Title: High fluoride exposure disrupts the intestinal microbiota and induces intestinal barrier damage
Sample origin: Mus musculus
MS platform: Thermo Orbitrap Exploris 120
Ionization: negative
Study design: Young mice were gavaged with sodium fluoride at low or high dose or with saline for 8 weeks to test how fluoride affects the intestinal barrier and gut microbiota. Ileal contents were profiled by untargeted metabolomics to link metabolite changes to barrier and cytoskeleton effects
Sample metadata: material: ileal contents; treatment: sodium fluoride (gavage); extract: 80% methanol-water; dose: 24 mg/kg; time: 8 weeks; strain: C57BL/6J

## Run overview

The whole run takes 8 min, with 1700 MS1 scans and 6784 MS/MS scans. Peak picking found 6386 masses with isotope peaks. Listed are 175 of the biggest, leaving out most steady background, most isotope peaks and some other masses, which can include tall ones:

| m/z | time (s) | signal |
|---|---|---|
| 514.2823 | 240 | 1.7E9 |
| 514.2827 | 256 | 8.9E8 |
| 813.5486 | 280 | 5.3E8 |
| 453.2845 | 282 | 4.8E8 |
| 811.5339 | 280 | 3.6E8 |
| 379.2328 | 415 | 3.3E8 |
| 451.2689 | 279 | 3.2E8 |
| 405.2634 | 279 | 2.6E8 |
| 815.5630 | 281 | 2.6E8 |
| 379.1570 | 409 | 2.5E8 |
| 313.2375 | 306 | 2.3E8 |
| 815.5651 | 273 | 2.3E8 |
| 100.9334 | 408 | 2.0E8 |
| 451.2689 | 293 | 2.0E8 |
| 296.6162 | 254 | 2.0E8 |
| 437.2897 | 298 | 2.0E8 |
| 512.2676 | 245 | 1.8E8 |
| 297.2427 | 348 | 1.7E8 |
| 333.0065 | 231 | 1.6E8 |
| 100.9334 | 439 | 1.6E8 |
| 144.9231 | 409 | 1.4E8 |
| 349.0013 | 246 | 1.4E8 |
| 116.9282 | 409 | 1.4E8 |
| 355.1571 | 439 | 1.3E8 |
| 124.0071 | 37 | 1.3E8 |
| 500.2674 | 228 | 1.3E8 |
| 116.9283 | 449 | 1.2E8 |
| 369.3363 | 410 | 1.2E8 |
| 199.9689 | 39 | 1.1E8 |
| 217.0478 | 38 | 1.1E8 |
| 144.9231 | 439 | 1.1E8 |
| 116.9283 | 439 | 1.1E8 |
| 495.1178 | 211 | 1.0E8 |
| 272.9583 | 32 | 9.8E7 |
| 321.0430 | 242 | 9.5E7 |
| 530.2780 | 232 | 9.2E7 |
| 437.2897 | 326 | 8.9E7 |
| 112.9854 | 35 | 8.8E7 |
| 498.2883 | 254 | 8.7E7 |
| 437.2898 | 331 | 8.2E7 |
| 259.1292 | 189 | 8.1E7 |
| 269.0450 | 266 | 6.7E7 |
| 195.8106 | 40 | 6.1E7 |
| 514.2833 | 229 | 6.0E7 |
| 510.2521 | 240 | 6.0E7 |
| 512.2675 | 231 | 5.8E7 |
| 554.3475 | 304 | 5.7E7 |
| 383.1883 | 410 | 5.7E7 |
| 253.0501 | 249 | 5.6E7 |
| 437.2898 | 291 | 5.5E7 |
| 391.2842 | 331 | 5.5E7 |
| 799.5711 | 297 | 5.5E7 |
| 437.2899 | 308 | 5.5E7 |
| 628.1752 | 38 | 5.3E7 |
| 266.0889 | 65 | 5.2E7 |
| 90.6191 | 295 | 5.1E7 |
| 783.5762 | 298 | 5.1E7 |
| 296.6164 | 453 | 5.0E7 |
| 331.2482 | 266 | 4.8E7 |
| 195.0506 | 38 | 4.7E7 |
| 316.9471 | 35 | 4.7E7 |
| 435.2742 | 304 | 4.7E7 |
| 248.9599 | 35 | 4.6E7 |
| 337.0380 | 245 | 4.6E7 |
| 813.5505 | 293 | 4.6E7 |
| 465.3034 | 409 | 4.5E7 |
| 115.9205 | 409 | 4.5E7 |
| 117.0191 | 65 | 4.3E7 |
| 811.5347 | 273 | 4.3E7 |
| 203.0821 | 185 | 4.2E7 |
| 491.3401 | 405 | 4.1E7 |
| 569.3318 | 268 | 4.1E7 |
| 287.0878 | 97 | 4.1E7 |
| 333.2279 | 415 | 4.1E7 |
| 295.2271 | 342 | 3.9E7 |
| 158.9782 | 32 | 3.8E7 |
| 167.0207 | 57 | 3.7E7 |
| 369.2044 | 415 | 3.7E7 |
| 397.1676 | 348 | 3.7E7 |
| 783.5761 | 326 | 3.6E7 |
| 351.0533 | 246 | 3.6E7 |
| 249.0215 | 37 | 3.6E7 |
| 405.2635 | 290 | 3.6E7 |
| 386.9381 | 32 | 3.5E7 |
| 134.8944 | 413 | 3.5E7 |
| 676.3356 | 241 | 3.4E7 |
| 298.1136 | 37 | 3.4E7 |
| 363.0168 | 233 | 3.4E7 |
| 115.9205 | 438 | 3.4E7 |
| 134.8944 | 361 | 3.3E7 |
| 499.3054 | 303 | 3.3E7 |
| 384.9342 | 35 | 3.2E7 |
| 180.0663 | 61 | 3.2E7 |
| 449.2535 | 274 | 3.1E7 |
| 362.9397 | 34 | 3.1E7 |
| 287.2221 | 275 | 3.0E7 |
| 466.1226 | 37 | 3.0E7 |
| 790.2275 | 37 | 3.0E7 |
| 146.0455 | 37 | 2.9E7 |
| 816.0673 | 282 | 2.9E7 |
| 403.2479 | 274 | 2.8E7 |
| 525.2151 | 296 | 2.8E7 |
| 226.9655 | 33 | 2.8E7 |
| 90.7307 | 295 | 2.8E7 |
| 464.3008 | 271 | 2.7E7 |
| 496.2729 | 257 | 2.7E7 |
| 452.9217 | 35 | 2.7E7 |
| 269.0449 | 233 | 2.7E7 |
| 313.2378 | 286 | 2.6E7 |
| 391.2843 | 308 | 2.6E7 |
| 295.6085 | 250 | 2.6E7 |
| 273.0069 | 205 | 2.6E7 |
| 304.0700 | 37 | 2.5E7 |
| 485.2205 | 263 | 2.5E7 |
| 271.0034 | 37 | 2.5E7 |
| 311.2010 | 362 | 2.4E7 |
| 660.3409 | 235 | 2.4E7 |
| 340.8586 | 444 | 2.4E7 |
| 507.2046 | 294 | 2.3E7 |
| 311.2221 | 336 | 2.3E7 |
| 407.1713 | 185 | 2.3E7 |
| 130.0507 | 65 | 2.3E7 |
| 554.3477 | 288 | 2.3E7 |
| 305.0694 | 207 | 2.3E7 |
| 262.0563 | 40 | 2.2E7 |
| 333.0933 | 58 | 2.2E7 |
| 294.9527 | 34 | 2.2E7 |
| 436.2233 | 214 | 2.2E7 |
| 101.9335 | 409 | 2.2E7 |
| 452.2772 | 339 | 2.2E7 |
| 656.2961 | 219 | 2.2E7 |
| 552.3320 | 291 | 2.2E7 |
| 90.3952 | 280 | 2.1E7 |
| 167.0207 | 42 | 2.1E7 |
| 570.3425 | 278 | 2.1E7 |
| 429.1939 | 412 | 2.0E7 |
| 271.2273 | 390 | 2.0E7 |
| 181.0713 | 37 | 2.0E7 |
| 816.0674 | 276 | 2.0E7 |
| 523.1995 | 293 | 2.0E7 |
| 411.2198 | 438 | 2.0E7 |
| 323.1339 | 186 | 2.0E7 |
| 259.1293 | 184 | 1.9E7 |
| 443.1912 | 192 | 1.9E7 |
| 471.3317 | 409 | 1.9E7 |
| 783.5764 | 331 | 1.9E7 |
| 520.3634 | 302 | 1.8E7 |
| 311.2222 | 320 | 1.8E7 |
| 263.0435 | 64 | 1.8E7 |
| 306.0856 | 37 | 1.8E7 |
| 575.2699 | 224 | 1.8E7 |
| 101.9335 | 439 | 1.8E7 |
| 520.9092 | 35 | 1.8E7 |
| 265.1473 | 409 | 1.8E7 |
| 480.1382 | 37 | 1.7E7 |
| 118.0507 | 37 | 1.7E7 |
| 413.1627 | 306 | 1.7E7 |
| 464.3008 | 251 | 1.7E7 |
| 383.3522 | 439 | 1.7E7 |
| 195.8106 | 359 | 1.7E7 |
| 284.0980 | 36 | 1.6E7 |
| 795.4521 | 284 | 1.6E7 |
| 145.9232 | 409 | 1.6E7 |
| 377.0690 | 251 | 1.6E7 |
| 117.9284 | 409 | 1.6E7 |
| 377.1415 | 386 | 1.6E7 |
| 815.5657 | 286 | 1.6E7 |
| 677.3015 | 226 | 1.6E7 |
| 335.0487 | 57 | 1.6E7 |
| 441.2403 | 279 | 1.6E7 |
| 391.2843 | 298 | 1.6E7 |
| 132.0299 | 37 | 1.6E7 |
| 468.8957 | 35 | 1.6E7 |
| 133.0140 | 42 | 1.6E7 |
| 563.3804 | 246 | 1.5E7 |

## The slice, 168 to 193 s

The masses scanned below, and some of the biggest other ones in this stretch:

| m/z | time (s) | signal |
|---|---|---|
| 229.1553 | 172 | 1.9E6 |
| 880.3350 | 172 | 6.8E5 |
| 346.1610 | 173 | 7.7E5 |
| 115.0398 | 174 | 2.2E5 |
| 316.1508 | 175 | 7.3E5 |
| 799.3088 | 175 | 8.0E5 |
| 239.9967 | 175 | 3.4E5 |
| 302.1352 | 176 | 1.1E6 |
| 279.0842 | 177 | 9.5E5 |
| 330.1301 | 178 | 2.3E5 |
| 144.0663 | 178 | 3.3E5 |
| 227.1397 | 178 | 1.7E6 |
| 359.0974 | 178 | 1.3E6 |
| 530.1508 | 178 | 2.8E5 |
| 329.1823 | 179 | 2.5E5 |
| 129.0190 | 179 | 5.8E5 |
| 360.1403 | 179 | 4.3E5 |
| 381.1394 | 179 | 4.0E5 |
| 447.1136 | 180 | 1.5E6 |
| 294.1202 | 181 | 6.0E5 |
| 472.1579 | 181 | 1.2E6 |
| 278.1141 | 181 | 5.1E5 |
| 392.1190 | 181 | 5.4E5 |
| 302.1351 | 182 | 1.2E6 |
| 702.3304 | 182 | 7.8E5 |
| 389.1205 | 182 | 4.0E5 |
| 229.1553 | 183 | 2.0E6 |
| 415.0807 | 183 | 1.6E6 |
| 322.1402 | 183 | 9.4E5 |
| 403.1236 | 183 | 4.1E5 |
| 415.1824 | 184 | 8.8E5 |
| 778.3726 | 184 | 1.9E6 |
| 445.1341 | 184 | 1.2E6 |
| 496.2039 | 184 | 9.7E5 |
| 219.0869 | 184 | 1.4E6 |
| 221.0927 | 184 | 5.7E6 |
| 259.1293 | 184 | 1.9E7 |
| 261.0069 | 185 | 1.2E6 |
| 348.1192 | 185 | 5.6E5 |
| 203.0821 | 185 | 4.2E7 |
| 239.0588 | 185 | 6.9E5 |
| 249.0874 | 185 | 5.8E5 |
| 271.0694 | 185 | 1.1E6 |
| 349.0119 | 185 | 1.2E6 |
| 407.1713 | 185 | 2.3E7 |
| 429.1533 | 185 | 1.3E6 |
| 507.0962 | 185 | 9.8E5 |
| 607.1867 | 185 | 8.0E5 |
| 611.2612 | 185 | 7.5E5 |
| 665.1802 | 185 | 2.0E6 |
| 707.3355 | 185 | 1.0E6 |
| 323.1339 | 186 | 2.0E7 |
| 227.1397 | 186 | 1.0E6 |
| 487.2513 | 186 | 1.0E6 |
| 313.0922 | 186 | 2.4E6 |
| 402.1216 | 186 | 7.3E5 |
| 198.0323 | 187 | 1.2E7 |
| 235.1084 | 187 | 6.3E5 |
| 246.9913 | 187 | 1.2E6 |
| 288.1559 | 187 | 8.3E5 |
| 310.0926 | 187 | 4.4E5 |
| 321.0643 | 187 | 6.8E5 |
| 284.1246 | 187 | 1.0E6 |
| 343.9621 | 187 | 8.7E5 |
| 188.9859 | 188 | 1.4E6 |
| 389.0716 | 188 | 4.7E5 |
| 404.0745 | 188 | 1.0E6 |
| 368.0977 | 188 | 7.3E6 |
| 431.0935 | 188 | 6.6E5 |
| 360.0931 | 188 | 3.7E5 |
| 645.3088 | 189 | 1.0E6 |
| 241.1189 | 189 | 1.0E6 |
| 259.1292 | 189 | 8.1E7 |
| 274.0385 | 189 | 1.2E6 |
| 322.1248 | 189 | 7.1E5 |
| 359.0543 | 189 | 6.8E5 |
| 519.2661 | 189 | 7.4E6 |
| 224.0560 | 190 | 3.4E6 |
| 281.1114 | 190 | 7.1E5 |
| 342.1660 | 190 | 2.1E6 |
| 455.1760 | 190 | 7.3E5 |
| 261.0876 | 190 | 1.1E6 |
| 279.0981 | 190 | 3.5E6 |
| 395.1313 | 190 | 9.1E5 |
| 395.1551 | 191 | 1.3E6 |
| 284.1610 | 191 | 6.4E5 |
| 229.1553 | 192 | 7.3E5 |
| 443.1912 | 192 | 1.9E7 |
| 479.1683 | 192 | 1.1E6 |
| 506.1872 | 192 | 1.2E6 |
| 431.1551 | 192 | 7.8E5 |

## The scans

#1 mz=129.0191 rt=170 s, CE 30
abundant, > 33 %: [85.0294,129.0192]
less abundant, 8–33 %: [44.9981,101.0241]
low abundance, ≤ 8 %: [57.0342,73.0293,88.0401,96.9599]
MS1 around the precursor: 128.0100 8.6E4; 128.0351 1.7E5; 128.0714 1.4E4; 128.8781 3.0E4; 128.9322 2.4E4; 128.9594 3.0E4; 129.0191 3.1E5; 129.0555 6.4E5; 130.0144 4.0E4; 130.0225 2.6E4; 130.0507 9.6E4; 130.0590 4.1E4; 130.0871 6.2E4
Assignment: C5H5O4-; most likely C5H6O4 as [M-H]-. No structure assigned.
Fragment ions:
  44.9981 = CHO2- (C4H4O2 lost)
  57.0342 = C3H5O- (C2O3 lost)
  85.0294 = C4H5O2- (CO2 lost)
  101.0241 = C4H5O3- (CO lost)
  129.0192 = C5H5O4- precursor
Chance of each structure for C5H6O4 [M-H]-:
  Citraconic acid, CC(=CC(=O)O)C(=O)O: 0.17
  2-methyl-3,4-dioxobutanoic acid, CC(C(=O)O)C(=O)C=O: 0.07
  O=C1CCC(C(=O)O)O1: 0.04
  2,5-dioxopentanoic acid, O=CCCC(=O)C(=O)O: 0.04
  not listed: 0.68

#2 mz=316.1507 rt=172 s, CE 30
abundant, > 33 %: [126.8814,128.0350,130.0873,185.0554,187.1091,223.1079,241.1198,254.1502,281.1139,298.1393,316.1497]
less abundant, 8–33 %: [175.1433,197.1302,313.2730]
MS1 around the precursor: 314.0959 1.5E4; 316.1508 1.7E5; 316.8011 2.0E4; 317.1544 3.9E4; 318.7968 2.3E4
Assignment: Composition C13H22N3O6-; not identified further.
Fragment ions:
  128.0350 = C5H6NO3-
  130.0873 = C6H12NO2-
  187.1091 = C8H15N2O3-
  223.1079 = C11H15N2O3- (C2H7NO3 lost)
  241.1198 = C11H17N2O4- (C2H5NO2 lost)
  254.1502 = C12H20N3O3- (CH2O3 lost)
  281.1139 = C13H17N2O5- (H2O + NH3 lost)
  298.1393 = C13H20N3O5- (H2O lost)
  316.1497 = C13H22N3O6- precursor

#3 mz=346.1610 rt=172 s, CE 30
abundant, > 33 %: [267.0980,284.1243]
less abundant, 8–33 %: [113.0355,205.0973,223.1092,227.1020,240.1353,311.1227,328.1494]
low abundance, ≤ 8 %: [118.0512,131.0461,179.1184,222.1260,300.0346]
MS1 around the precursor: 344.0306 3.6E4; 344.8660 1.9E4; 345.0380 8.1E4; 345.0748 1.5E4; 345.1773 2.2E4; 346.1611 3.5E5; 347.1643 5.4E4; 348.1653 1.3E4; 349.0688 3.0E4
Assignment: Composition C14H24N3O7-; not identified further. Class: Polypeptides.
Fragment ions:
  113.0355 = C4H5N2O2-
  118.0512 = C4H8NO3-
  131.0461 = C4H7N2O3-
  179.1184 = C10H15N2O-
  205.0973 = C11H13N2O2-
  223.1092 = C11H15N2O3-
  240.1353 = C11H18N3O3-
  267.0980 = C12H15N2O5-
  284.1243 = C12H18N3O5- (C2H6O2 lost)

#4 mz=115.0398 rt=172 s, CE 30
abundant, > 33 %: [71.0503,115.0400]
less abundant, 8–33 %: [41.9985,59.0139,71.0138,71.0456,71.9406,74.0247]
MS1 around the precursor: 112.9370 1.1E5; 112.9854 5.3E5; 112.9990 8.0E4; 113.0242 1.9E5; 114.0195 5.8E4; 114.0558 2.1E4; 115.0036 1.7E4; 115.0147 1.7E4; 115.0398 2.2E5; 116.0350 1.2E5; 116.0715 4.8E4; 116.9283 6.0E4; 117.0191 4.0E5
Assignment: C5H7O3-; most likely C5H8O3 as [M-H]-. No structure assigned.
Fragment ions:
  59.0139 = C2H3O2- (C3H4O lost)
  71.0138 = C3H3O2- (C2H4O lost)
  71.0503 = C4H7O- (CO2 lost)
  115.0400 = C5H7O3- precursor
Chance of each structure for C5H8O3 [M-H]-:
  5-oxopentanoate, O=CCCCC(=O)O: 0.19
  not listed: 0.81

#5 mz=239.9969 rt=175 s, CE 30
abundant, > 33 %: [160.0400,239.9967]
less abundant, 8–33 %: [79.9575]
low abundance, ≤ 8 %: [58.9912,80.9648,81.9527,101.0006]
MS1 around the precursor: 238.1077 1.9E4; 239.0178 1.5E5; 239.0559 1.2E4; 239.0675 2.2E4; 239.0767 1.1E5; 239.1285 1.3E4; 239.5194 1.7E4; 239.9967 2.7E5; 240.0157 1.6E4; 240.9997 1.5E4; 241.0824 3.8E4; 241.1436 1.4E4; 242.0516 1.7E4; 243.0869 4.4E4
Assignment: C9H6NO5S-; most likely C9H7NO5S as [M-H]-. No structure assigned.
Fragment ions:
  80.9648 = HO3S-
  160.0400 = C9H6NO2- (SO3 lost)
  239.9967 = C9H6NO5S- precursor
Chance of each structure for C9H7NO5S [M-H]-:
  (8-hydroxyquinolin-5-yl) hydrogen sulfate, O=S(=O)(O)Oc1ccc(O)c2ncccc12: 0.15
  2,8-Quinolinediol 2-sulfate, O=S(=O)(O)Oc1ccc2cccc(O)c2n1: 0.05
  not listed: 0.80

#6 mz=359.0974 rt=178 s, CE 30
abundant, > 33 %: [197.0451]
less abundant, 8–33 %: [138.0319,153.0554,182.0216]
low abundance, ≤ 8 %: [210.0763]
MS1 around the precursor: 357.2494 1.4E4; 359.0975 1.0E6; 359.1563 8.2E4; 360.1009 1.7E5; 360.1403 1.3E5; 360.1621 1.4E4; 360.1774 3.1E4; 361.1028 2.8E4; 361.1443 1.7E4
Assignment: C15H19O10-; most likely C15H20O10 as [M-H]-. No structure assigned.
Fragment ions:
  138.0319 = C7H6O3-•
  153.0554 = C8H9O3-
  182.0216 = C8H6O5-•
  197.0451 = C9H9O5-
Chance of each structure for C15H20O10 [M-H]-:
  Glucosyringic acid, COc1cc(C(=O)O)cc(OC)c1OC1OC(CO)C(O)C(O)C1O: 0.19
  not listed: 0.81

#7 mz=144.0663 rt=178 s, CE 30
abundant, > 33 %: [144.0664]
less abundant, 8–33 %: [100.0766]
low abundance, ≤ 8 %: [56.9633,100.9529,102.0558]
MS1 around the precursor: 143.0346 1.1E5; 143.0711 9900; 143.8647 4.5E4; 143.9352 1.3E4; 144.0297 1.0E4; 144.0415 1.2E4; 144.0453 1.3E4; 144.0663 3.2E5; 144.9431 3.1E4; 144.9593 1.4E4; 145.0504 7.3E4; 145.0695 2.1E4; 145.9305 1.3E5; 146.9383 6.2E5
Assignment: C6H10NO3-; most likely C6H11NO3 as [M-H]-. No structure assigned.
Fragment ions:
  100.0766 = C5H10NO- (CO2 lost)
  102.0558 = C4H8NO2- (C2H2O lost)
  144.0664 = C6H10NO3- precursor

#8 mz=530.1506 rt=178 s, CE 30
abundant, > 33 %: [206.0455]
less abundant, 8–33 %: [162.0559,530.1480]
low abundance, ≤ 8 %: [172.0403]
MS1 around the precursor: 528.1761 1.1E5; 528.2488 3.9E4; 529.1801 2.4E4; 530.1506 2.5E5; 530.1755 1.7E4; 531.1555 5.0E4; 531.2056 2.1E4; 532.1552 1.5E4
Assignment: Composition C22H28NO14-; not identified further.
Fragment ions:
  162.0559 = C9H8NO2-
  172.0403 = C10H6NO2-
  206.0455 = C10H8NO4-
  530.1480 = C22H28NO14- precursor

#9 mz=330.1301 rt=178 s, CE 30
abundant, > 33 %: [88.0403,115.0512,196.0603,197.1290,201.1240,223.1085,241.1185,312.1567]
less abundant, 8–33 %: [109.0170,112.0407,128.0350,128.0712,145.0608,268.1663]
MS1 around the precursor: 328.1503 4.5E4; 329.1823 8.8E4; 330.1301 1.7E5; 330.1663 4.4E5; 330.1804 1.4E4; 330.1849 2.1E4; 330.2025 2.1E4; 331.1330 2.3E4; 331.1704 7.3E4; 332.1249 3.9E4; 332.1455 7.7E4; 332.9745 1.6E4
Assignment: Composition C13H20N3O7-; not identified further. Class: Carboxylic acids and derivatives.
Fragment ions:
  88.0403 = C3H6NO2-
  109.0170 = C5H3NO2-•
  112.0407 = C5H6NO2-
  115.0512 = C4H7N2O2-
  128.0350 = C5H6NO3-
  128.0712 = C6H10NO2-
  145.0608 = C5H9N2O3-
  196.0603 = C9H10NO4-
  197.1290 = C10H17N2O2-
  201.1240 = C9H17N2O3-
  223.1085 = C11H15N2O3-
  241.1185 = C11H17N2O4- (C2H3NO3 lost)

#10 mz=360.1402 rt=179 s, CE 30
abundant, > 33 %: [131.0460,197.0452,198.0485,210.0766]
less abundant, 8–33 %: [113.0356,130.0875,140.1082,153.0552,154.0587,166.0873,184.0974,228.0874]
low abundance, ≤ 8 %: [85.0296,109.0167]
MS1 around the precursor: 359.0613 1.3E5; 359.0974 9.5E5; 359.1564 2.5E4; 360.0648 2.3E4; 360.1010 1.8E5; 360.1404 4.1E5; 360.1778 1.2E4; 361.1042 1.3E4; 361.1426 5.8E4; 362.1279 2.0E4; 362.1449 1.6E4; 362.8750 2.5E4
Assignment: C14H22N3O8-; most likely C14H23N3O8 as [M-H]-. No structure assigned. Class: Polypeptides.
Fragment ions:
  85.0296 = C4H5O2-
  113.0356 = C4H5N2O2-
  130.0875 = C6H12NO2-
  131.0460 = C4H7N2O3-
  140.1082 = C8H14NO-
  153.0552 = C8H9O3-
  166.0873 = C9H12NO2-
  184.0974 = C9H14NO3-
  197.0452 = C9H9O5-
  210.0766 = C10H12NO4-
  228.0874 = C10H14NO5-
Chance of each structure for C14H23N3O8 [M-H]-:
  Asp-Asp-Ile, CCC(C)C(NC(=O)C(CC(=O)O)NC(=O)C(N)CC(=O)O)C(=O)O: 0.32
  Asp-Asp-Leu, CC(C)CC(NC(=O)C(CC(=O)O)NC(=O)C(N)CC(=O)O)C(=O)O: 0.25
  not listed: 0.43

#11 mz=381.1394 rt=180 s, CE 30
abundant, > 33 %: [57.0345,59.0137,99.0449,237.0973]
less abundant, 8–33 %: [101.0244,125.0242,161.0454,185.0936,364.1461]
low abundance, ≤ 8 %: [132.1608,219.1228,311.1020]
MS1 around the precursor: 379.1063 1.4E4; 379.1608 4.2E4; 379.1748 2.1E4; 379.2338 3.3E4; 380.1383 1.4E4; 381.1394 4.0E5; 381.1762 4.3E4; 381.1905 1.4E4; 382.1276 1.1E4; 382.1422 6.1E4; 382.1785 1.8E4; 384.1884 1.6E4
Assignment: Composition C15H25O11-; not identified further. Class: Saccharolipids.
Fragment ions:
  57.0345 = C3H5O-
  59.0137 = C2H3O2-
  99.0449 = C5H7O2-
  101.0244 = C4H5O3-
  125.0242 = C6H5O3-
  161.0454 = C6H9O5-
  219.1228 = C10H19O5-
  237.0973 = C9H17O7-

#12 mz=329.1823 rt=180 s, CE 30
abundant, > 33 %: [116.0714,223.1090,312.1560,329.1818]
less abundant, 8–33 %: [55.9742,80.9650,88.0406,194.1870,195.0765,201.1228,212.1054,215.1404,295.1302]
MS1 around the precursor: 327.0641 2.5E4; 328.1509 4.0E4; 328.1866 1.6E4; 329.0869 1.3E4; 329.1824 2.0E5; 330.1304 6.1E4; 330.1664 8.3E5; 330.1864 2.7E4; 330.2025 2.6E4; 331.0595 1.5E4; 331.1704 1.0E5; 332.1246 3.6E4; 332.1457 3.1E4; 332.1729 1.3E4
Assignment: C14H25N4O5-; most likely C14H26N4O5 as [M-H]-. No structure assigned. Class: Polypeptides.
Fragment ions:
  88.0406 = C3H6NO2-
  116.0714 = C5H10NO2-
  195.0765 = C9H11N2O3-
  215.1404 = C10H19N2O3-
  223.1090 = C11H15N2O3-
  312.1560 = C14H22N3O5- (NH3 lost)
  329.1818 = C14H25N4O5- precursor
Chance of each structure for C14H26N4O5 [M-H]-:
  Asn-Val-Val, CC(C)C(NC(=O)C(NC(=O)C(N)CC(N)=O)C(C)C)C(=O)O: 0.48
  not listed: 0.52

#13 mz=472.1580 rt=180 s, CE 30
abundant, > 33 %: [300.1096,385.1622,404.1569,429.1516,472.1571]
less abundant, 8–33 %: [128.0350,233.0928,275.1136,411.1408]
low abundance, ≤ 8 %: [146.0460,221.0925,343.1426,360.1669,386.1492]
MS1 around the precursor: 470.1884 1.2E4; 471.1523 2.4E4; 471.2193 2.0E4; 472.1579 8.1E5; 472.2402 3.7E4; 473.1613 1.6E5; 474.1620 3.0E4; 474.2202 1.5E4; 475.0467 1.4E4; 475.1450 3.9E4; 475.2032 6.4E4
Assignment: C20H22N7O7-; most likely C20H23N7O7 as [M-H]-. No structure assigned. Class: Carboxylic acids and derivatives.
Fragment ions:
  128.0350 = C5H6NO3-
  221.0925 = C11H13N2O3-
  233.0928 = C12H13N2O3-
  300.1096 = C14H14N5O3-
  360.1669 = C17H22N5O4-
  385.1622 = C18H21N6O4- (C2HNO3 lost)
  404.1569 = C18H22N5O6- (C2N2O lost)
  411.1408 = C19H19N6O5- (CH3NO2 lost)
  429.1516 = C19H21N6O6- (HNCO lost)
  472.1571 = C20H22N7O7- precursor
Chance of each structure for C20H23N7O7 [M-H]-:
  N=c1nc(O)c2c([nH]1)N=CC(CNc1ccc(C(=O)NC(CCC(=O)O)C(=O)O)cc1)N2CO: 0.14
  CN1C(=O)c2nc(N)nc(=O)n2CC1CNc1ccc(C(=O)NC(CCC(=O)O)C(=O)O)cc1: 0.07
  Nc1nc(O)c2c(n1)NC(CNc1ccc(C(=O)NC(CCC(=O)O)C(=O)O)cc1)CN2C=O: 0.04
  not listed: 0.75

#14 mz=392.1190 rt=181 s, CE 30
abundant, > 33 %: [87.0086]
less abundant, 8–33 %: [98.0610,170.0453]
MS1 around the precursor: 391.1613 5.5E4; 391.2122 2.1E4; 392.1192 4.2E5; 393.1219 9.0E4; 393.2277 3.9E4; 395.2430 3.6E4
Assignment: C15H22NO11-; most likely C15H23NO11 as [M-H]-. No structure assigned. Class: Organooxygen compounds.
Fragment ions:
  87.0086 = C3H3O3-
  98.0610 = C5H8NO-
  170.0453 = C7H8NO4-
Chance of each structure for C15H23NO11 [M-H]-:
  CC(=O)NC1C(O)CC(O)(C(=O)O)OC1C(O)C(COC(C)=O)OC(C)=O: 0.18
  CC(=O)NC1C(O)CC(O)(C(=O)O)OC1C(OC(C)=O)C(O)COC(C)=O: 0.12
  CC(=O)NC(C(O)CC(=O)C(=O)O)C(O)C(OC(C)=O)C(O)COC(C)=O: 0.03
  not listed: 0.67

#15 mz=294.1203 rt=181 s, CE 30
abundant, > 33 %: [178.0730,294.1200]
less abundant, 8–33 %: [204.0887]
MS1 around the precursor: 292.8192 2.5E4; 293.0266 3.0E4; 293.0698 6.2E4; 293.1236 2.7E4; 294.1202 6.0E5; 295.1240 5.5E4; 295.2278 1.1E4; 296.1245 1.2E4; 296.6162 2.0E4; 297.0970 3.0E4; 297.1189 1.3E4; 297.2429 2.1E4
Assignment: C12H16N5O4-; most likely C12H17N5O4 as [M-H]-. No structure assigned.
Fragment ions:
  178.0730 = C7H8N5O-
  204.0887 = C9H10N5O- (C3H6O3 lost)
  294.1200 = C12H16N5O4- precursor
Chance of each structure for C12H17N5O4 [M-H]-:
  OCCNc1ncnc2c1ncn2C1CC(O)C(CO)O1: 0.14
  N2-Ethyl-deoxyguanosine, CCNc1nc2c(ncn2C2CC(O)C(CO)O2)c(=O)[nH]1: 0.05
  CN(C)c1nc2c(ncn2C2CC(O)C(CO)O2)c(=O)[nH]1: 0.03
  CN(C)c1nc(=O)[nH]c2c1ncn2C1CC(O)C(CO)O1: 0.03
  not listed: 0.75

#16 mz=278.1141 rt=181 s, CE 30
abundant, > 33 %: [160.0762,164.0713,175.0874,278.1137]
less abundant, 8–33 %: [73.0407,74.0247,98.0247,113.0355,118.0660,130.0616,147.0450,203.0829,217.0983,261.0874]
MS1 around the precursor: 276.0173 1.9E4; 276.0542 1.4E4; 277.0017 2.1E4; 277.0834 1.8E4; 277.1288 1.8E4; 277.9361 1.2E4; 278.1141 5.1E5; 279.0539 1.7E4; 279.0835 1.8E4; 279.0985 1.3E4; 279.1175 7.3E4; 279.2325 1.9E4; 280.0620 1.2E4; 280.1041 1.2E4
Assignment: Composition C13H16N3O4-; not identified further. Class: Carboxylic acids and derivatives.
Fragment ions:
  73.0407 = C2H5N2O-
  74.0247 = C2H4NO2-
  98.0247 = C4H4NO2-
  113.0355 = C4H5N2O2-
  118.0660 = C8H8N-
  130.0616 = C4H8N3O2-
  147.0450 = C9H7O2-
  160.0762 = C10H10NO-
  164.0713 = C9H10NO2-
  175.0874 = C10H11N2O-
  203.0829 = C11H11N2O2- (C2H5NO2 lost)
  217.0983 = C12H13N2O2- (CH3NO2 lost)
  261.0874 = C13H13N2O4- (NH3 lost)
  278.1137 = C13H16N3O4- precursor

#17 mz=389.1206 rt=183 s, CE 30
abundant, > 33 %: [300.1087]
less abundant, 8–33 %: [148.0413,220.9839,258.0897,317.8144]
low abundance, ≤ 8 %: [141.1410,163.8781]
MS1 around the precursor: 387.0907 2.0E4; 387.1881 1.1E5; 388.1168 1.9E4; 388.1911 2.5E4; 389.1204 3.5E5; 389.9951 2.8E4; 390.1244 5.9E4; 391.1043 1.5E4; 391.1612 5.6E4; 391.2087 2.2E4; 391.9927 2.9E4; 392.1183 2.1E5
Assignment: Composition C16H17N6O6-; not identified further. Another ion of the same compound would help confirm this.
Fragment ions:
  300.1087 = C14H14N5O3- (C2H3NO3 lost)

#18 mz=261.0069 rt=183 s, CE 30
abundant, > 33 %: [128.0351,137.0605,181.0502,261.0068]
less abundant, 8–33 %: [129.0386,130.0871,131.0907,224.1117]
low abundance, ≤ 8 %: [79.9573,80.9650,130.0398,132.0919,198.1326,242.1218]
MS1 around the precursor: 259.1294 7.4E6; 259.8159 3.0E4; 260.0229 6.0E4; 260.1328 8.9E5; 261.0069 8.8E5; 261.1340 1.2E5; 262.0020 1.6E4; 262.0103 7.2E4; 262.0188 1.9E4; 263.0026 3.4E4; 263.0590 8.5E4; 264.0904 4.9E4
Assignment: Composition C9H9O7S-; not identified further. Class: Phenylpropanoic acids.
Fragment ions:
  80.9650 = HO3S-
  129.0386 = C6H9OS-
  137.0605 = C8H9O2-
  181.0502 = C9H9O4- (SO3 lost)
  261.0068 = C9H9O7S- precursor

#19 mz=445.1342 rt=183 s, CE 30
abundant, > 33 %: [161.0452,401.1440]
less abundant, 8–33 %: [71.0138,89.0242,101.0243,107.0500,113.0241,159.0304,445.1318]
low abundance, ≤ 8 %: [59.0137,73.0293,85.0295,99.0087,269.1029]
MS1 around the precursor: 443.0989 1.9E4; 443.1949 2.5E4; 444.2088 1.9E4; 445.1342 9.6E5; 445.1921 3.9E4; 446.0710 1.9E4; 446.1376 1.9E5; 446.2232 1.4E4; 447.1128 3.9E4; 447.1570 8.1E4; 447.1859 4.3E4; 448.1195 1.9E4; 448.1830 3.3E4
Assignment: Composition C19H25O12-; not identified further. Class: Organooxygen compounds.
Fragment ions:
  59.0137 = C2H3O2-
  71.0138 = C3H3O2-
  73.0293 = C3H5O2-
  85.0295 = C4H5O2-
  89.0242 = C3H5O3-
  99.0087 = C4H3O3-
  101.0243 = C4H5O3-
  107.0500 = C7H7O-
  113.0241 = C5H5O3-
  159.0304 = C6H7O5-
  161.0452 = C6H9O5-
  269.1029 = C13H17O6-
  401.1440 = C18H25O10- (CO2 lost)
  445.1318 = C19H25O12- precursor

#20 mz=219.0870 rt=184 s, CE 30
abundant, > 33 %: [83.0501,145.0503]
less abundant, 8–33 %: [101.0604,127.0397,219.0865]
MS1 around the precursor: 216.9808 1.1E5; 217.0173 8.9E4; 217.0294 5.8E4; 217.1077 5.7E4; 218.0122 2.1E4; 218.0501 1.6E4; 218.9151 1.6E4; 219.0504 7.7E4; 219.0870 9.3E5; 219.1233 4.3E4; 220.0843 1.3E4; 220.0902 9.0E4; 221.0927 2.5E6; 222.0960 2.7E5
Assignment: Composition C9H15O6-; not identified further. Class: Hydroxy acids and derivatives.
Fragment ions:
  83.0501 = C5H7O-
  101.0604 = C5H9O2-
  127.0397 = C6H7O3- (C3H8O3 lost)
  145.0503 = C6H9O4- (C3H6O2 lost)
  219.0865 = C9H15O6- precursor

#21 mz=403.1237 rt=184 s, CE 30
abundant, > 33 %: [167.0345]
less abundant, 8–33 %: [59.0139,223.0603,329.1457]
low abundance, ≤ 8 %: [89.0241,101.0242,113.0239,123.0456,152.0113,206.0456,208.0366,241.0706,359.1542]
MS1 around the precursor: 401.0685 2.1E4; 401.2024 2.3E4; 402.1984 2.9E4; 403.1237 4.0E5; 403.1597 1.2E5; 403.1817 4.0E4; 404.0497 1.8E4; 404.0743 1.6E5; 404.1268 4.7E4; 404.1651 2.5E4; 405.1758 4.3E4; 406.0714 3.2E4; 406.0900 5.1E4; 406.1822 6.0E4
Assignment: C17H23O11-; most likely C17H24O11 as [M-H]-. No structure assigned.
Fragment ions:
  59.0139 = C2H3O2-
  89.0241 = C3H5O3-
  167.0345 = C8H7O4-
  223.0603 = C11H11O5-
Chance of each structure for C17H24O11 [M-H]-:
  COc1cc(C(=O)OCC(O)COC2OC(CO)C(O)C(O)C2O)ccc1O (in silico): 0.11
  COc1cc(C(=O)OCC(CO)OC2OC(CO)C(O)C(O)C2O)ccc1O (in silico): 0.06
  not listed: 0.83

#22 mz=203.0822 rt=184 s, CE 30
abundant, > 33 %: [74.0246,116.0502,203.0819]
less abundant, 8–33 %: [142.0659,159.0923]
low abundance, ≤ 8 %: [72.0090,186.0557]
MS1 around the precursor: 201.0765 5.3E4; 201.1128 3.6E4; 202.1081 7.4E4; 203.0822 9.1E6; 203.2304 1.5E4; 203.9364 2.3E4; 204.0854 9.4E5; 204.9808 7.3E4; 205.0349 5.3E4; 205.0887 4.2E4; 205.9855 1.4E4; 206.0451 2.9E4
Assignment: [M-H]- of Tryptophan (C11H12N2O2); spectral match. NC(Cc1c[nH]c2ccccc12)C(=O)O. Compound class: Organoheterocyclic compounds > Indoles and derivatives.
Fragment ions:
  72.0090 = C2H2NO2-
  74.0246 = C2H4NO2- glycinate
  116.0502 = C8H6N- (*c1c[nH]c2ccccc12)
  142.0659 = C10H8N- (CH3NO2 lost)
  159.0923 = C10H11N2- (CO2 lost)
  186.0557 = C11H8NO2- (NH3 lost)
  203.0819 = C11H11N2O2- precursor

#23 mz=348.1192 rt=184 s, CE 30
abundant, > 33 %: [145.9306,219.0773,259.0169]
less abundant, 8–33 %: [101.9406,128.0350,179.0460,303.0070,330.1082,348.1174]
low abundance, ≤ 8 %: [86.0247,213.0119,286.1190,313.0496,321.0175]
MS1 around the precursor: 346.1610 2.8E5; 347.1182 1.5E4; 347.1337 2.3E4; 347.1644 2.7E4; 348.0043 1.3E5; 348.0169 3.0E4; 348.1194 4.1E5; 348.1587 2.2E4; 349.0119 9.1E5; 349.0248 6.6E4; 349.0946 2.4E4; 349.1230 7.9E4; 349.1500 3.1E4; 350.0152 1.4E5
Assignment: Composition C16H18N3O6-; not identified further. A better scan would help confirm this. Much of the strong signal is not assigned to this ion.

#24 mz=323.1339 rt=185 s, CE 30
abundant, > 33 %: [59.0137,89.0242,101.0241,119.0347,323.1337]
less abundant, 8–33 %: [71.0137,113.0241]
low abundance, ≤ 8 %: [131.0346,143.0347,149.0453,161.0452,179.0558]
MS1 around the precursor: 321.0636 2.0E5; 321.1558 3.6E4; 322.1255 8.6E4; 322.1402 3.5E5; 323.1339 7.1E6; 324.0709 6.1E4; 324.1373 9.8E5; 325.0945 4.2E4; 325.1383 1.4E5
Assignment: Composition C13H23O9-; not identified further.
Fragment ions:
  59.0137 = C2H3O2-
  71.0137 = C3H3O2-
  89.0242 = C3H5O3-
  101.0241 = C4H5O3-
  113.0241 = C5H5O3-
  119.0347 = C4H7O4-
  131.0346 = C5H7O4-
  143.0347 = C6H7O4-
  149.0453 = C5H9O5-
  161.0452 = C6H9O5-
  179.0558 = C6H11O6-
  323.1337 = C13H23O9- precursor

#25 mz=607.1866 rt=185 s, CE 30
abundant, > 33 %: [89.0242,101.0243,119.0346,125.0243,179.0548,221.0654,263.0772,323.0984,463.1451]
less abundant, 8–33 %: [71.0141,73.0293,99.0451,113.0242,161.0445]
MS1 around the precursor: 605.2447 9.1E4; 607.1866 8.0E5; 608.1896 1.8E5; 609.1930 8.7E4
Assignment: C25H35O17-; most likely C25H36O17 as [M-H]-. No structure assigned.
Fragment ions:
  71.0141 = C3H3O2-
  73.0293 = C3H5O2-
  89.0242 = C3H5O3-
  99.0451 = C5H7O2-
  101.0243 = C4H5O3-
  113.0242 = C5H5O3-
  119.0346 = C4H7O4-
  125.0243 = C6H5O3-
  161.0445 = C6H9O5-
  179.0548 = C6H11O6-
  221.0654 = C8H13O7-
  263.0772 = C10H15O8-
  323.0984 = C12H19O10-
  463.1451 = C19H27O13-

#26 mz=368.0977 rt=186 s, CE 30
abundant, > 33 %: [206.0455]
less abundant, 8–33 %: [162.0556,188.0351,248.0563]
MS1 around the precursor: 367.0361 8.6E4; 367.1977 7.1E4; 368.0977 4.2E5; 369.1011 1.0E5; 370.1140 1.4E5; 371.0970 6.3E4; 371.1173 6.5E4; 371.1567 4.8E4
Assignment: Composition C16H18NO9-; not identified further.
Fragment ions:
  162.0556 = C9H8NO2-
  188.0351 = C10H6NO3-
  206.0455 = C10H8NO4-
  248.0563 = C12H10NO5-

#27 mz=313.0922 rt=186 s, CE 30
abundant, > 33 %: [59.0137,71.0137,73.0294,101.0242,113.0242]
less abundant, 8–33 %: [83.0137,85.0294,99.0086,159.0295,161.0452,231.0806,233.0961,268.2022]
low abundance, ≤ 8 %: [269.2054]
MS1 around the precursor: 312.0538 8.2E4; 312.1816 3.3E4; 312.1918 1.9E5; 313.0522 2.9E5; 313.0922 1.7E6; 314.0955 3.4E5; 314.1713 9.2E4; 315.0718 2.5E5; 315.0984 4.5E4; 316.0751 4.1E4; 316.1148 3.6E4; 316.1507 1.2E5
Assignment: C14H17O8-; most likely C14H18O8 as [M-H]-. No structure assigned.
Fragment ions:
  59.0137 = C2H3O2-
  71.0137 = C3H3O2-
  73.0294 = C3H5O2-
  83.0137 = C4H3O2-
  85.0294 = C4H5O2-
  99.0086 = C4H3O3-
  101.0242 = C4H5O3-
  113.0242 = C5H5O3-
  159.0295 = C6H7O5-
  161.0452 = C6H9O5-
Chance of each structure:
  Mandelic acid O-Glucopyranoside, O=C(O)C(OC1OC(CO)C(O)C(O)C1O)c1ccccc1 as [M-H]-: 0.48
  O=C(O)Cc1ccc(OC2OC(CO)C(O)C(O)C2O)cc1 as [M-H]-: 0.04
  OCC1OC2OC(c3ccccc3)OC2C(O)C1O as [M+HCOO]-: 0.03
  not listed: 0.45

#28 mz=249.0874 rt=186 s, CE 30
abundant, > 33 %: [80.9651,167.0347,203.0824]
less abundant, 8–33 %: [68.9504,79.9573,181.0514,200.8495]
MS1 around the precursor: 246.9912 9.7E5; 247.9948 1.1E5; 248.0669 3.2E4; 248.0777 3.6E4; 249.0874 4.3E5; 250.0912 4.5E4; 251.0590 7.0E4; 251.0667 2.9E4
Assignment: Appears at about the same time as scan 22, and the two masses fit one molecule, C11H12N2O2, as [M-H]- there and [M+HCOO]- here. The ion is then C12H13N2O4-.
Fragment ions:
  167.0347 = C8H7O4- (C4H6N2 lost)
  203.0824 = C11H11N2O2- (CH2O2 lost)

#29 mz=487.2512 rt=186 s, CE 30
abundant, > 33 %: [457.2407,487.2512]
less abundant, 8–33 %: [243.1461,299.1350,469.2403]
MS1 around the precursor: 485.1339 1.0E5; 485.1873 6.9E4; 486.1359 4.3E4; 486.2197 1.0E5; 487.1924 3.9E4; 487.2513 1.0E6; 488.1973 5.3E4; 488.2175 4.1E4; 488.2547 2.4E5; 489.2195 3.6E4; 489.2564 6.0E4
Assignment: C20H35N6O8-; most likely C20H36N6O8 as [M-H]-. No structure assigned. Class: Polypeptides.
Fragment ions:
  243.1461 = C10H19N4O3-
  299.1350 = C12H19N4O5-
  457.2407 = C19H33N6O7- (CH2O lost)
  469.2403 = C20H33N6O7- (H2O lost)
  487.2512 = C20H35N6O8- precursor

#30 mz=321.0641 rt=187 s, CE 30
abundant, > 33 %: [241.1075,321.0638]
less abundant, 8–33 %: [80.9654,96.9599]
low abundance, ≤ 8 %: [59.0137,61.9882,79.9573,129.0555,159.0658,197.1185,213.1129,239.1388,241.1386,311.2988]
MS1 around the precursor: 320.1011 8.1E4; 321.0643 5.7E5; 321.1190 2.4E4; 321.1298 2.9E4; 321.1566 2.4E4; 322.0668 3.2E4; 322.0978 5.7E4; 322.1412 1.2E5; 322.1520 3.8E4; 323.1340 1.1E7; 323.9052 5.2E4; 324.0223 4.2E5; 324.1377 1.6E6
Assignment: C12H17O8S-; most likely C12H18O8S as [M-H]-. No structure assigned.
Fragment ions:
  59.0137 = C2H3O2-
  80.9654 = HO3S-
  96.9599 = HO4S-
  129.0555 = C6H9O3-
  159.0658 = C7H11O4-
  213.1129 = C11H17O4-
  241.1075 = C12H17O5- (SO3 lost)
  321.0638 = C12H17O8S- precursor

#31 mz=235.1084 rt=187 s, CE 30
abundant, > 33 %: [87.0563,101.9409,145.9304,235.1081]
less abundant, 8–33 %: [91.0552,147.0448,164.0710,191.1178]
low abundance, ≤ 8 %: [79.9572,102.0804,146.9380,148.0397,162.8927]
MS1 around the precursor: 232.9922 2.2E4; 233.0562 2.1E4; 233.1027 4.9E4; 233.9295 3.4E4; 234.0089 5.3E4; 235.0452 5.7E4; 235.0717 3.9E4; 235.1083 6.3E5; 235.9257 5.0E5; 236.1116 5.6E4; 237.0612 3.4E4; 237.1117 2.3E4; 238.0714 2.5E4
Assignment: Composition C12H15N2O3-; not identified further. Class: Carboxylic acids and derivatives.
Fragment ions:
  87.0563 = C3H7N2O-
  91.0552 = C7H7-
  147.0448 = C9H7O2- (C3H8N2O lost)
  164.0710 = C9H10NO2- (C3H5NO lost)
  191.1178 = C11H15N2O- (CO2 lost)
  235.1081 = C12H15N2O3- precursor

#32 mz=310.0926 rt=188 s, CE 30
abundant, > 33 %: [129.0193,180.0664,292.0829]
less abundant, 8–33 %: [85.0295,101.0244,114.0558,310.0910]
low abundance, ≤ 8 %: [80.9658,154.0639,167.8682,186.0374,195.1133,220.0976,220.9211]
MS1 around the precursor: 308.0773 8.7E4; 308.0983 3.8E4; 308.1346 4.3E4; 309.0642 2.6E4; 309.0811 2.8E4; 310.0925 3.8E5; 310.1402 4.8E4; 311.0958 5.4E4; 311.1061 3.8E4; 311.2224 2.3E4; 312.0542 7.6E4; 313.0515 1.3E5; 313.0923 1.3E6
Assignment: Composition C14H16NO7-; not identified further. Class: Carboxylic acids and derivatives.
Fragment ions:
  85.0295 = C4H5O2-
  101.0244 = C4H5O3-
  114.0558 = C5H8NO2-
  129.0193 = C5H5O4-
  180.0664 = C9H10NO3-
  220.0976 = C12H14NO3- (C2H2O4 lost)
  292.0829 = C14H14NO6- (H2O lost)
  310.0910 = C14H16NO7- precursor

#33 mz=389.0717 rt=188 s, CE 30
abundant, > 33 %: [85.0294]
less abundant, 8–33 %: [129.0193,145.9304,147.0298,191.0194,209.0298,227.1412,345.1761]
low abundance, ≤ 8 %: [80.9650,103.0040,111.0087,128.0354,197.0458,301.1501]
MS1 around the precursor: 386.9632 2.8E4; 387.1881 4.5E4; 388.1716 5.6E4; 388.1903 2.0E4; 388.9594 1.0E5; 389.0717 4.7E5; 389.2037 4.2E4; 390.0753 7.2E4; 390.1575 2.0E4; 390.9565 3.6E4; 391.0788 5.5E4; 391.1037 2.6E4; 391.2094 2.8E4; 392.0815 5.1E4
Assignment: C15H17O12-; most likely C15H18O12 as [M-H]-. No structure assigned. Class: Organooxygen compounds.
Fragment ions:
  85.0294 = C4H5O2-
  111.0087 = C5H3O3-
  129.0193 = C5H5O4-
  147.0298 = C5H7O5-
  191.0194 = C6H7O7-
  197.0458 = C9H9O5-
  209.0298 = C6H9O8-
Chance of each structure for C15H18O12 [M-H]-:
  COc1cc(C(=O)OC(C(=O)O)C(O)C(O)C(O)C(=O)O)cc(OC)c1O (in silico): 0.21
  not listed: 0.79

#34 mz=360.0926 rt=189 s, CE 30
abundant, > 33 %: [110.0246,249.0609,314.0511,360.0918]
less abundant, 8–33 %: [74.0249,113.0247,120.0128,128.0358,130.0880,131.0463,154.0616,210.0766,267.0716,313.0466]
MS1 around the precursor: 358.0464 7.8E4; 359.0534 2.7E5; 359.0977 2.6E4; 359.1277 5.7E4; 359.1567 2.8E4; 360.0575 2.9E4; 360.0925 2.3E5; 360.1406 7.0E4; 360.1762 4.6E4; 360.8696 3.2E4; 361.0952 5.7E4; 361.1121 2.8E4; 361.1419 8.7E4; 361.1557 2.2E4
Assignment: Tentative composition C14H18NO10-.
Fragment ions:
  74.0249 = C2H4NO2-
  110.0246 = C5H4NO2-
  113.0247 = C5H5O3-
  128.0358 = C5H6NO3-
  130.0880 = C6H12NO2-
  210.0766 = C10H12NO4-
  249.0609 = C9H13O8-
  267.0716 = C9H15O9- (C5H3NO lost)
  314.0511 = C12H12NO9- (C2H6O lost)
  360.0918 = C14H18NO10- precursor

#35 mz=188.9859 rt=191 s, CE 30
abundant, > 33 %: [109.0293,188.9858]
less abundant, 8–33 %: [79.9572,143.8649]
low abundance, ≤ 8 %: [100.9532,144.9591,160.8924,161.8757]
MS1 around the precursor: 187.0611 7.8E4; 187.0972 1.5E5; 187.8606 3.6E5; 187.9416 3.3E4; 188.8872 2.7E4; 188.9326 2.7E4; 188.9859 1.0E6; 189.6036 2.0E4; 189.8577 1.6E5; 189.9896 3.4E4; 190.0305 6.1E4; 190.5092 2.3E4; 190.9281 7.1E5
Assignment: C6H5O5S-; most likely C6H6O5S as [M-H]-. No structure assigned.
Fragment ions:
  109.0293 = C6H5O2- (SO3 lost)
  144.9591 = C4HO4S- (C2H4O lost)
  188.9858 = C6H5O5S- precursor
Chance of each structure for C6H6O5S [M-H]-:
  Pyrocatechol sulfate, O=S(=O)(O)Oc1ccccc1O: 0.20
  Quinol sulfate, O=S(=O)(O)Oc1ccc(O)cc1: 0.03
  not listed: 0.77

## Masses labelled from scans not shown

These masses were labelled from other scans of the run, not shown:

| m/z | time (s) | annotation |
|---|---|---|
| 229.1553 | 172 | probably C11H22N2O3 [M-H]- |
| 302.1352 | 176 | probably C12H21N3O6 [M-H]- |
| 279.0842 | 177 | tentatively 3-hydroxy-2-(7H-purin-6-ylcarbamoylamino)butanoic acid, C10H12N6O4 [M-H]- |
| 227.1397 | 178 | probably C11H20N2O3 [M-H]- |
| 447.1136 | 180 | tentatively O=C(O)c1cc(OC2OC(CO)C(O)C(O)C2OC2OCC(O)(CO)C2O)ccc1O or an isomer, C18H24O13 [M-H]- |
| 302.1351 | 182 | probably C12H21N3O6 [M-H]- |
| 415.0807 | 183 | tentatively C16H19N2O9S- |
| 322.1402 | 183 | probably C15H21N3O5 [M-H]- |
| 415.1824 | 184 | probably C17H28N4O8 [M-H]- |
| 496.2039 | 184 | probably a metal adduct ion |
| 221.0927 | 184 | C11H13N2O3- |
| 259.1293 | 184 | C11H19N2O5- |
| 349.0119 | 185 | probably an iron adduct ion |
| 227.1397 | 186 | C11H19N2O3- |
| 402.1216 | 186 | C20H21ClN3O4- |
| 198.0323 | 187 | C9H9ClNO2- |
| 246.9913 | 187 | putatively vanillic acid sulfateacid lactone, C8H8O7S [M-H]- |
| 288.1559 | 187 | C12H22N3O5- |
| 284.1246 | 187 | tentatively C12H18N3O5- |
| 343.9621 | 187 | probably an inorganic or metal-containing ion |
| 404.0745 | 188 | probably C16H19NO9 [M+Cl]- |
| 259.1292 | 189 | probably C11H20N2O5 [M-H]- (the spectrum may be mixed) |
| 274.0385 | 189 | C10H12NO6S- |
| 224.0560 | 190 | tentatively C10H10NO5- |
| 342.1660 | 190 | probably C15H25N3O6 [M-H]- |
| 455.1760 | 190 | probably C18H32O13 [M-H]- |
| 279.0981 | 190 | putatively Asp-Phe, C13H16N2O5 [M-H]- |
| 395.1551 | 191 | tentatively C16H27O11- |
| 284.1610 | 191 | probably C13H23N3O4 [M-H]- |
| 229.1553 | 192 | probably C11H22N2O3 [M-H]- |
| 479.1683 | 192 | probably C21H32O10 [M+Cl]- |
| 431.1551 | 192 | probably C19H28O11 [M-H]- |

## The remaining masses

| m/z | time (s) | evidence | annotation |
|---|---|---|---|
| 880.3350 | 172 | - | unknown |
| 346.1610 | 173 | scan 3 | C14H24N3O7- |
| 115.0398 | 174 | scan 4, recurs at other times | probably C5H8O3 [M-H]- (perhaps background, or a peak's tail) |
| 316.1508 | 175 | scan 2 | C13H22N3O6- |
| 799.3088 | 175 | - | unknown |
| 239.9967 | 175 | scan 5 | probably C9H7NO5S [M-H]- |
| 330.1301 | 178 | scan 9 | C13H20N3O7- |
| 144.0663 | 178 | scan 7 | probably C6H11NO3 [M-H]- |
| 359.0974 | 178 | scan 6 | probably C15H20O10 [M-H]- |
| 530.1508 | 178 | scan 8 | C22H28NO14- |
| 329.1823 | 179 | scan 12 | probably C14H26N4O5 [M-H]- |
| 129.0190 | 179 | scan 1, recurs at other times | probably C5H6O4 [M-H]- (perhaps background, or a peak's tail) |
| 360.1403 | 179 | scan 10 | probably C14H23N3O8 [M-H]- |
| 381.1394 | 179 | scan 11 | C15H25O11- |
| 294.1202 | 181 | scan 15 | probably C12H17N5O4 [M-H]- |
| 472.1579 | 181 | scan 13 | probably C20H23N7O7 [M-H]- |
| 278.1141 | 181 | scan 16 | C13H16N3O4- |
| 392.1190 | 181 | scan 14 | probably C15H23NO11 [M-H]- |
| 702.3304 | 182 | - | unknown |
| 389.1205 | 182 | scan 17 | probably C16H17N6O6- |
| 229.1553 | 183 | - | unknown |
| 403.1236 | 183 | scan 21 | probably C17H24O11 [M-H]- |
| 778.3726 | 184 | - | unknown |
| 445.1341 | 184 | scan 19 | C19H25O12- |
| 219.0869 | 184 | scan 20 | C9H15O6- |
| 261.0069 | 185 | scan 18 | C9H9O7S- |
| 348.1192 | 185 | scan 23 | probably C16H18N3O6- (the spectrum may be mixed) |
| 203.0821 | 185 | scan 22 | putatively Tryptophan, C11H12N2O2 [M-H]- |
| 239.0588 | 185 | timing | probably [M+Cl]- of the molecule that gives 203.0821 (putatively Tryptophan) |
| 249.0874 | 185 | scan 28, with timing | probably [M+HCOO]- of the molecule that gives 203.0821 (putatively Tryptophan) |
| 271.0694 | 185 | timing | probably [M-H+HCOONa]- of the molecule that gives 203.0821 (putatively Tryptophan) |
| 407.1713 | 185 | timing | probably [2M-H]- of the molecule that gives 203.0821 (putatively Tryptophan) |
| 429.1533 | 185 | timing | probably [2M+Na-2H]- of the molecule that gives 203.0821 (putatively Tryptophan) |
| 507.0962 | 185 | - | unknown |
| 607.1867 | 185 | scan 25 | probably C25H36O17 [M-H]- |
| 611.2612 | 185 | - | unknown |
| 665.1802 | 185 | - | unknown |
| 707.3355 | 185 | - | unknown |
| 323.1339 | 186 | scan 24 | C13H23O9- |
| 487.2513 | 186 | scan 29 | probably C20H36N6O8 [M-H]- |
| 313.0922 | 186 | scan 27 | probably C14H18O8 [M-H]- |
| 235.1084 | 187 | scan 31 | C12H15N2O3- |
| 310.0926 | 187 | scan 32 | C14H16NO7- |
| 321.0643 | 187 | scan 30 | probably C12H18O8S [M-H]- |
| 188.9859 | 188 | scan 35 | probably C6H6O5S [M-H]- |
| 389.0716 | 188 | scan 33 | probably C15H18O12 [M-H]- |
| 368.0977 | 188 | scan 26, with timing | probably [M-H]- of the molecule that gives 404.0745 (C16H19NO9) |
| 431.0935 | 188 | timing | probably [M+NO3]- of the molecule that gives 404.0745 (C16H19NO9) |
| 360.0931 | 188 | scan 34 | tentatively C14H18NO10- |
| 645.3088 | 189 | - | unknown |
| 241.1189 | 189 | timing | probably [M-H-H2O]- of the molecule that gives 259.1292 (C11H20N2O5) |
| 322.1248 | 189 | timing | probably [M+NO3]- of the molecule that gives 259.1292 (C11H20N2O5) |
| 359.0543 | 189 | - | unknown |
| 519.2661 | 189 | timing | probably [2M-H]- of the molecule that gives 259.1292 (C11H20N2O5) |
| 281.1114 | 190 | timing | probably [M+Na-2H]- of the molecule that gives 259.1292 (C11H20N2O5) |
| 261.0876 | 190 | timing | probably [M-H-H2O]- of the molecule that gives 279.0981 (putatively Asp-Phe) |
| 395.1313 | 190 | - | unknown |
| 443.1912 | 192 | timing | probably [M-H]- of the molecule that gives 479.1683 (C21H32O10) |
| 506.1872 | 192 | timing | probably [M+NO3]- of the molecule that gives 479.1683 (C21H32O10) |

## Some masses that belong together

- At 185 s, 6 masses probably come from one molecule, putatively Tryptophan (C11H12N2O2): 203.0821 [M-H]-, 249.0874 [M+HCOO]-, 239.0588 [M+Cl]-, 271.0694 [M-H+HCOONa]-, 407.1713 [2M-H]- and 429.1533 [2M+Na-2H]-.
- At 188 s, 3 masses probably come from one molecule, C16H19NO9: 404.0745 [M+Cl]-, 368.0977 [M-H]- and 431.0935 [M+NO3]-.
- At 189 s, 5 masses probably come from one molecule, C11H20N2O5: 259.1292 [M-H]-, 322.1248 [M+NO3]-, 281.1114 [M+Na-2H]-, 241.1189 [M-H-H2O]- and 519.2661 [2M-H]-.
- At 190 s, 2 masses probably come from one molecule, putatively Asp-Phe (C13H16N2O5): 279.0981 [M-H]- and 261.0876 [M-H-H2O]-.
- At 192 s, 3 masses probably come from one molecule, C21H32O10: 479.1683 [M+Cl]-, 443.1912 [M-H]- and 506.1872 [M+NO3]-.